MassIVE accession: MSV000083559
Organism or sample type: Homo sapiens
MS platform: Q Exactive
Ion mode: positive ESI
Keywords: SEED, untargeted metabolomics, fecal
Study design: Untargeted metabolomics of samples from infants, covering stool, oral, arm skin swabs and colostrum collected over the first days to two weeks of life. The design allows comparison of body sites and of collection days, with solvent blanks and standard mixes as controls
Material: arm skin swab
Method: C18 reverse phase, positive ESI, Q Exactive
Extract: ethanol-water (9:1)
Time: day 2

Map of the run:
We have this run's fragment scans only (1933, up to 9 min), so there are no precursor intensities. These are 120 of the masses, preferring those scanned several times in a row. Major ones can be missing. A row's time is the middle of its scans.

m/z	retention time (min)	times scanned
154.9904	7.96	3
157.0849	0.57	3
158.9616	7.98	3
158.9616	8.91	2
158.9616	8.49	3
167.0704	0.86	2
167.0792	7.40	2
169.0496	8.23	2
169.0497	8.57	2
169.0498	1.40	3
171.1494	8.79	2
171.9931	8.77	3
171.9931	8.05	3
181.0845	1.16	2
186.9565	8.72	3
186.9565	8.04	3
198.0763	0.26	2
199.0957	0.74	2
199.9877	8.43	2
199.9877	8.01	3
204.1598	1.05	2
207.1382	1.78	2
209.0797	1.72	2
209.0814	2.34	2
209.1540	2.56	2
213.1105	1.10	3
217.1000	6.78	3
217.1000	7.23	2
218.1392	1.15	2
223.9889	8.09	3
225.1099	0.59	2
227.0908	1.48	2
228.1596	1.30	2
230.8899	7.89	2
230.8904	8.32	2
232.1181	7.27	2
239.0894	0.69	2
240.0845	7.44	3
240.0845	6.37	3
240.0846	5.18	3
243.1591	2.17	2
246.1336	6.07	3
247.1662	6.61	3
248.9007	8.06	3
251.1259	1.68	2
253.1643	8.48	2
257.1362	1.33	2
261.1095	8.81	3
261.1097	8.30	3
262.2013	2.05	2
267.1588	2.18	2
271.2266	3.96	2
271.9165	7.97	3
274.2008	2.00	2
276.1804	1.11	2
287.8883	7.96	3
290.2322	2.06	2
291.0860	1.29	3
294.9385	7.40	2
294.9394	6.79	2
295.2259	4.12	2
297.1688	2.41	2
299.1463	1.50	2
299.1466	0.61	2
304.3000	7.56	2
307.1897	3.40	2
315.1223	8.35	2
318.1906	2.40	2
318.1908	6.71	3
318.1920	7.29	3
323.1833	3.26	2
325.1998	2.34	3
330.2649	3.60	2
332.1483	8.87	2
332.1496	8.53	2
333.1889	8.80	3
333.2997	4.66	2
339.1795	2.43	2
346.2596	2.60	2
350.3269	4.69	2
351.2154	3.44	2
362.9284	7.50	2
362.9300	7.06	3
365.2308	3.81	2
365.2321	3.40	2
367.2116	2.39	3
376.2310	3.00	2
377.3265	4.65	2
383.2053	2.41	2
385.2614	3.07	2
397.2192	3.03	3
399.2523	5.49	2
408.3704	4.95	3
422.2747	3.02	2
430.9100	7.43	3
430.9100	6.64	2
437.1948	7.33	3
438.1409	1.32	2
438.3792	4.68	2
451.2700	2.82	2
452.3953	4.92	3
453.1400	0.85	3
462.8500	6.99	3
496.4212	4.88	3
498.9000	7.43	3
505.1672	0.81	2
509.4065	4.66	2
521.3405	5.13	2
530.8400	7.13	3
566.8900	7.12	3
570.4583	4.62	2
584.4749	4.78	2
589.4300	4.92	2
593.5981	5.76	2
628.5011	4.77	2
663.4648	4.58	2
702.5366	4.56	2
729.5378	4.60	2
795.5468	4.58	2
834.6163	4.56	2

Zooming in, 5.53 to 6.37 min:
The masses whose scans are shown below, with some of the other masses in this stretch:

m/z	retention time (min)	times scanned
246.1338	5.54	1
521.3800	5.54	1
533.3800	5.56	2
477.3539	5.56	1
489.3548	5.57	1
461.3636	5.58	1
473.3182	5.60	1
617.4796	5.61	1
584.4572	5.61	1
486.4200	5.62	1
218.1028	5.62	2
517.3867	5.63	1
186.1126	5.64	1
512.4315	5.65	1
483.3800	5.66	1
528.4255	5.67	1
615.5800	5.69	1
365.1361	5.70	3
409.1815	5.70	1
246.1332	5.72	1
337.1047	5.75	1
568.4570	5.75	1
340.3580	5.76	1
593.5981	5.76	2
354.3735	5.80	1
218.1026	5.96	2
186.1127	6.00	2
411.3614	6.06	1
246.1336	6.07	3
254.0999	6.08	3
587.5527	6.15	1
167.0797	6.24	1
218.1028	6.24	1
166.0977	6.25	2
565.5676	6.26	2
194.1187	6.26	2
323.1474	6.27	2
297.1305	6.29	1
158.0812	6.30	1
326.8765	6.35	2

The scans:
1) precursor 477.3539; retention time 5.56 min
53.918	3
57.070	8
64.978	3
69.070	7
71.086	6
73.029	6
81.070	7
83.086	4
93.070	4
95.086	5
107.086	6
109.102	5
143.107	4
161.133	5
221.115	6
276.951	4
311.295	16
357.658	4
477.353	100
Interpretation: Best ion formula, uncertain: C27H50NaO5+. A better scan would help confirm this. (p = 0.86)

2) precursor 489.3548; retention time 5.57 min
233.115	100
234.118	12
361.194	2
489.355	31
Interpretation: C28H50NaO5+; most likely C28H50O5 as [M+Na]+. No structure assigned. (p = 0.89)

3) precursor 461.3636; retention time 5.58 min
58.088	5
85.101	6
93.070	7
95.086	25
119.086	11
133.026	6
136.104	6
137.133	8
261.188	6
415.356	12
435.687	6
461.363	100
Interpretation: Best ion formula, uncertain: C29H49O4+. (p = 0.74).
Chance of each structure for C29H48O4 [M+H]+:
  CCC(C(C)C)C(O)C(O)C(C)C1CCC2C3C(=O)C=C4CC(O)CCC4(C)C3CCC12C (0.20)
  CCC(CCC(C)C1CCC2(O)C3=CC(=O)C4CC(O)C(O)CC4(C)C3CCC12C)C(C)C (0.08)
  COCOC1CCC2(C)C(CCC3C2CCC2(C)C3C(=O)C3C2C(C)CC3(O)CC(C)C)C1 (0.04)
  not listed (0.68)

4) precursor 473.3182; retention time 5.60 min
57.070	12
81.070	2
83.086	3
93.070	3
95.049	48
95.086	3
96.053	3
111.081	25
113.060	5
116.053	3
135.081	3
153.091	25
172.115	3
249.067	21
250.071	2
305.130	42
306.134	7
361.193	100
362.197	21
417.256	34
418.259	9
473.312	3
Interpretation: C29H46O3P+; most likely C29H45O3P as [M+H]+. No structure assigned. A better scan would help confirm this. (p = 0.83).
Chance of each structure for C29H45O3P [M+H]+:
  CC(C)(C)c1ccc(OP(C)(=O)Oc2ccc(C(C)(C)C)cc2C(C)(C)C)c(C(C)(C)C)c1 (0.20)
  bis(2,4-ditert-butylphenyl) methyl phosphite, COP(Oc1ccc(C(C)(C)C)cc1C(C)(C)C)Oc1ccc(C(C)(C)C)cc1C(C)(C)C (0.11)
  Cc1cc(C(C)(C)C)c(OP(O)Oc2ccc(C(C)(C)C)cc2C(C)(C)C)c(C(C)(C)C)c1 (0.09)
  not listed (0.60)

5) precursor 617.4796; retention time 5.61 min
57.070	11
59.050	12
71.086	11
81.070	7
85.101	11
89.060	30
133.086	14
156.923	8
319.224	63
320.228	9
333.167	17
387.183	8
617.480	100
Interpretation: Fragments with one fitting formula: 89.060 C4H9O2+, 85.101 C6H13+, 71.086 C5H11+, 59.050 C3H7O+, 57.070 C4H9+.

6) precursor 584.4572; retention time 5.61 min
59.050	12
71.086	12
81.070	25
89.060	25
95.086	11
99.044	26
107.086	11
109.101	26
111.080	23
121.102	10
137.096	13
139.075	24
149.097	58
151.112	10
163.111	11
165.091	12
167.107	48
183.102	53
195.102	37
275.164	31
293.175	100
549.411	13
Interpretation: Fragments with one fitting formula: 149.097 C10H13O+, 109.101 C8H13+, 99.044 C5H7O2+, 89.060 C4H9O2+, 81.070 C6H9+.

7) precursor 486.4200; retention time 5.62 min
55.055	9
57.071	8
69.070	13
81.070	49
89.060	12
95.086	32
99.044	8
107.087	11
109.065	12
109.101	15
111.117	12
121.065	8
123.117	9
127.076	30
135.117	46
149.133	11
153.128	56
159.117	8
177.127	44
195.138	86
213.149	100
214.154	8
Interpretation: Fragments with one fitting formula: 153.128 C10H17O+, 135.117 C10H15+, 127.076 C7H11O2+, 95.086 C7H11+, 81.070 C6H9+.

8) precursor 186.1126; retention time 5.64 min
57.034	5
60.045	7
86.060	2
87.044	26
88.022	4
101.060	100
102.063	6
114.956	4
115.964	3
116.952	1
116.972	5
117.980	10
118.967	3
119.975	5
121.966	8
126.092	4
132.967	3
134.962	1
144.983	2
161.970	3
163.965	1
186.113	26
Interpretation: Best ion formula, uncertain: C9H16NO3+. (p = 0.63)

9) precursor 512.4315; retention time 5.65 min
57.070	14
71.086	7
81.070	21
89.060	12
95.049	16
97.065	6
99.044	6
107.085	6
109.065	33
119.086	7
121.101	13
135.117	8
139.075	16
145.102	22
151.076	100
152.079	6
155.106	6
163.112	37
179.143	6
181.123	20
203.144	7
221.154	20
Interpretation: Best ion formula, uncertain: C30H58NO5+. A better scan would help confirm this. (p = 0.76)

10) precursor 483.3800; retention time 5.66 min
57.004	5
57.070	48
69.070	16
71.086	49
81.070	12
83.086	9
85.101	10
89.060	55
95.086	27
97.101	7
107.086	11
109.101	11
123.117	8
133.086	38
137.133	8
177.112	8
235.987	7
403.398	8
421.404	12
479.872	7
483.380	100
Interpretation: C30H52NaO3+; most likely C30H52O3 as [M+Na]+. No structure assigned. (p = 0.83)

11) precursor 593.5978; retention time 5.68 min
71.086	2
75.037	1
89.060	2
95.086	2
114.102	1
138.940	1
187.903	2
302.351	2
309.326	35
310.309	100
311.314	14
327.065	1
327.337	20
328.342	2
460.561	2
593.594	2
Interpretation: Likely CCCCCCCCCCCCCCCCCC(=O)NCCNC(=O)CCCCCCCCCCCCCCCCC or a close isomer (C38H76N2O2, [M+H]+). (p = 0.75) Likely class: Fatty Acyls.

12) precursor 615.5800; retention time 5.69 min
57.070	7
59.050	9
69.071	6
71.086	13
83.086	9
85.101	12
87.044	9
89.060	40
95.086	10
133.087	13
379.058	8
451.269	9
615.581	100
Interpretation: Elutes with scan 11, and the two masses fit one molecule, C38H76N2O2, as [M+H]+ there and [M+Na]+ here. Likely CCCCCCCCCCCCCCCCCC(=O)NCCNC(=O)CCCCCCCCCCCCCCCCC or a close isomer (C38H76N2O2, [M+Na]+). (p = 0.71) Likely class: Fatty Acyls. This ion alone may not settle the call.

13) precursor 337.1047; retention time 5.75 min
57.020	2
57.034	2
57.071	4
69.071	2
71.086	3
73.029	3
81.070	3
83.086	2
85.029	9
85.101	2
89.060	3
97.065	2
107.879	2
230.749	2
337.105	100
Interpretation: Best ion formula, uncertain: C18H18NaO5+. A better scan would help confirm this. (p = 0.76)

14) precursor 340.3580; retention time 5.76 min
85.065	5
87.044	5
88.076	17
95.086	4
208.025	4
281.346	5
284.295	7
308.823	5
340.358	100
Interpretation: Best ion formula, uncertain: C22H46NO+. (p = 0.76).
Chance of each structure for C22H45NO [M+H]+:
  Docosanamide, CCCCCCCCCCCCCCCCCCCCCC(N)=O (0.42)
  N-butyloctadecanamide, CCCCCCCCCCCCCCCCCC(=O)NCCCC (0.12)
  4-octadecylmorpholine, CCCCCCCCCCCCCCCCCCN1CCOCC1 (0.04)
  not listed (0.42)

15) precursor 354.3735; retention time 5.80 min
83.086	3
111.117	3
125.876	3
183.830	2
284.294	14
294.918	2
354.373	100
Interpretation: Best ion formula, uncertain: C23H48NO+. (p = 0.89).
Chance of each structure for C23H47NO [M+H]+:
  N-pentan-3-yloctadecanamide, CCCCCCCCCCCCCCCCCC(=O)NC(CC)CC (0.08)
  N-(3-methylbutyl)octadecanamide, CCCCCCCCCCCCCCCCCC(=O)NCCC(C)C (0.07)
  N-(3-methylbutan-2-yl)octadecanamide, CCCCCCCCCCCCCCCCCC(=O)NC(C)C(C)C (0.04)
  amylamine-C18:0, CCCCCCCCCCCCCCCCCC(=O)NCCCCC (0.04)
  not listed (0.77)

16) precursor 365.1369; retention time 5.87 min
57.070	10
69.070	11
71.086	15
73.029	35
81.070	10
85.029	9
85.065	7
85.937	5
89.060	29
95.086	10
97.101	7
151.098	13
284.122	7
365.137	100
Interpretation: Tentatively Di(propylene glycol) dibenzoate, CC(COCC(C)OC(=O)c1ccccc1)OC(=O)c1ccccc1 or a related isomer (C20H22O5, [M+Na]+). This ion alone may not settle the call. (p = 0.68)

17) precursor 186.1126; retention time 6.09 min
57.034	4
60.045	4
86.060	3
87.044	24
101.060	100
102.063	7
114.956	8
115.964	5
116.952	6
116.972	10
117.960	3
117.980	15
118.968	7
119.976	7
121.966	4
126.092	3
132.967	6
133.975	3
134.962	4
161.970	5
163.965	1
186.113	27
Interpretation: Best ion formula, uncertain: C9H16NO3+. (p = 0.63)

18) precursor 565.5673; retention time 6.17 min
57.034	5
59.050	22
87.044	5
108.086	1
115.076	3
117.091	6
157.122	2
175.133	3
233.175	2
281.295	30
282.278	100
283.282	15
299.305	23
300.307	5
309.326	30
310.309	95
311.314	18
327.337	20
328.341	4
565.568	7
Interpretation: Likely N-[2-(hexadecanoylamino)ethyl]octadecanamide, CCCCCCCCCCCCCCCCCC(=O)NCCNC(=O)CCCCCCCCCCCCCCC or a close isomer (C36H72N2O2, [M+H]+). (p = 0.73)

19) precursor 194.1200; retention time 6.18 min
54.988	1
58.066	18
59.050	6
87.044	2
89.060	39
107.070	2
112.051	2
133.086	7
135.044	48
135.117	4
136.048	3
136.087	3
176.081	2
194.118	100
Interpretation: C11H16NO2+; most likely C11H15NO2 as [M+H]+. No structure assigned. (p = 0.81).
Chance of each structure for C11H15NO2 [M+H]+:
  Butyl 4-aminobenzoate, CCCCOC(=O)c1ccc(N)cc1 (0.20)
  pentyl pyridine-4-carboxylate, CCCCCOC(=O)c1ccncc1 (0.04)
  not listed (0.76)

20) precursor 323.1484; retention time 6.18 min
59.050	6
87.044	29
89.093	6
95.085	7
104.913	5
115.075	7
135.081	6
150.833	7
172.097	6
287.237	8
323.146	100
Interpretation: Best ion formula, uncertain: C15H24NaO6+. A better scan would help confirm this. (p = 0.71)

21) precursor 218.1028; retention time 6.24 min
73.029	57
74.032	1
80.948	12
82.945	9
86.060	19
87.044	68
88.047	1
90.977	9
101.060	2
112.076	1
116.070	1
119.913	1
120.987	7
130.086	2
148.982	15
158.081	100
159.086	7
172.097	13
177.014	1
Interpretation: C9H16NO5+; most likely C9H15NO5 as [M+H]+. No structure assigned. (p = 0.82).
Chance of each structure for C9H15NO5 [M+H]+:
  2-[2-acetyloxyethyl(formyl)amino]ethyl acetate, CC(=O)OCCN(C=O)CCOC(C)=O (0.11)
  not listed (0.89)

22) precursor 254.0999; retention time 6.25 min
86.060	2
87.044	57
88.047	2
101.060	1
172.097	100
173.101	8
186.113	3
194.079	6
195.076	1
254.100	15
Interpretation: Tentatively 2-[acetyl(2-acetyloxyethyl)amino]ethyl acetate, CC(=O)OCCN(CCOC(C)=O)C(C)=O (C10H17NO5, [M+Na]+). (p = 0.65). Likely class: Carboxylic acids and derivatives.
Chance of each structure for C10H17NO5 [M+Na]+:
  2-[acetyl(2-acetyloxyethyl)amino]ethyl acetate, CC(=O)OCCN(CCOC(C)=O)C(C)=O (0.65)
  not listed (0.35)

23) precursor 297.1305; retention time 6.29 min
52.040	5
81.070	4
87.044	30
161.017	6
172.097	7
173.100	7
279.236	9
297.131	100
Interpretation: Best ion formula, uncertain: C13H22NaO6+. The call may need more than this one scan. (p = 0.55)

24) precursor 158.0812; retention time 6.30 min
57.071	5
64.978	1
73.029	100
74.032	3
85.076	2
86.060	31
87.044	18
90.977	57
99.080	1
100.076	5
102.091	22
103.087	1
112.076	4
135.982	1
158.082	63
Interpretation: Best ion formula, uncertain: C7H12NO3+. (p = 0.81)

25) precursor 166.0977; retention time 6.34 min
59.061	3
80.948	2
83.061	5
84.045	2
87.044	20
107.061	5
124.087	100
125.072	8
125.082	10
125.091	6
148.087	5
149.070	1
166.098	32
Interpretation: C8H12N3O+; most likely C8H11N3O as [M+H]+. No structure assigned. (p = 0.88).
Chance of each structure for C8H11N3O [M+H]+:
  N-(2,5-dimethylpyrimidin-4-yl)acetamide, CC(=O)Nc1nc(C)ncc1C (in silico) (0.09)
  CC(=O)Nc1cnc(C)nc1C (in silico) (0.04)
  CC(=O)Nc1nc(C)cnc1C (in silico) (0.04)
  not listed (0.83)

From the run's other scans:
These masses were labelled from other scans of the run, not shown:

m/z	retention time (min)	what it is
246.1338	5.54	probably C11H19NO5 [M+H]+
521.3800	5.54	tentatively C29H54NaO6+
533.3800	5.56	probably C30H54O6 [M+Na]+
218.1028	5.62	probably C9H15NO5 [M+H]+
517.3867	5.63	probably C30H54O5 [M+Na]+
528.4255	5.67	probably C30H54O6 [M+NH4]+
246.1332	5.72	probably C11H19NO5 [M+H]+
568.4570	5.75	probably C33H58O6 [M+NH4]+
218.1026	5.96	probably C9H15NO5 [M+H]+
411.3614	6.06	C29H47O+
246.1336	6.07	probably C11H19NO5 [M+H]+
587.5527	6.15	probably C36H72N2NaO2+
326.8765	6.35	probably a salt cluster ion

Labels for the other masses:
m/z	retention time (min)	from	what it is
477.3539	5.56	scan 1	tentatively C27H50NaO5+
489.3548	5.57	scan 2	probably C28H50O5 [M+Na]+
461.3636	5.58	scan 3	tentatively C29H49O4+
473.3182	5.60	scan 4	probably C29H45O3P [M+H]+
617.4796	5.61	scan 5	no label
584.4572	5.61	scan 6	no label
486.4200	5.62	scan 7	no label
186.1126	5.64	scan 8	tentatively C9H16NO3+
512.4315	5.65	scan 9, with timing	probably [M+NH4]+ of the molecule that gives 517.3867 (C30H54O5)
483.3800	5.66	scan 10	probably C30H52O3 [M+Na]+
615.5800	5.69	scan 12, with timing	probably [M+Na]+ of the molecule that gives 593.5981 (C38H76N2O2), usually a lab contaminant
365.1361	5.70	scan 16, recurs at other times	tentatively Di(propylene glycol) dibenzoate or an isomer, C20H22O5 [M+Na]+, usually a lab contaminant (perhaps background, or a peak's tail)
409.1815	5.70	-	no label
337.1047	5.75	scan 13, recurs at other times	tentatively C18H18NaO5+ (perhaps background, or a peak's tail)
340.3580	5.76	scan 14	tentatively C22H46NO+
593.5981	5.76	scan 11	likely CCCCCCCCCCCCCCCCCC(=O)NCCNC(=O)CCCCCCCCCCCCCCCCC or an isomer, C38H76N2O2 [M+H]+, usually a lab contaminant
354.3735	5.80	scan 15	tentatively C23H48NO+
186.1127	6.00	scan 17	tentatively C9H16NO3+
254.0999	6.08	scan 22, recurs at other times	tentatively 2-[acetyl(2-acetyloxyethyl)amino]ethyl acetate, C10H17NO5 [M+Na]+, usually a lab contaminant (perhaps background, or a peak's tail)
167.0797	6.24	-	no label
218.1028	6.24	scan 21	probably C9H15NO5 [M+H]+
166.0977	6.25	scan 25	probably C8H11N3O [M+H]+
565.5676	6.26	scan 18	likely N-[2-(hexadecanoylamino)ethyl]octadecanamide or an isomer, C36H72N2O2 [M+H]+, usually a lab contaminant
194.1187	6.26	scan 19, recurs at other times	probably C11H15NO2 [M+H]+ (perhaps background, or a peak's tail)
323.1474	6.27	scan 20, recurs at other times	tentatively C15H24NaO6+ (perhaps background, or a peak's tail)
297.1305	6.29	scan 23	tentatively C13H22NaO6+
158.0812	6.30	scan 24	tentatively C7H12NO3+

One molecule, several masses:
- At 5.63 min, 2 masses probably come from one molecule, C30H54O5: 517.3867 [M+Na]+ and 512.4315 [M+NH4]+.
- At 5.76 min, 2 masses probably come from one molecule, likely CCCCCCCCCCCCCCCCCC(=O)NCCNC(=O)CCCCCCCCCCCCCCCCC or an isomer (C38H76N2O2), usually a lab contaminant: 593.5981 [M+H]+ and 615.5800 [M+Na]+.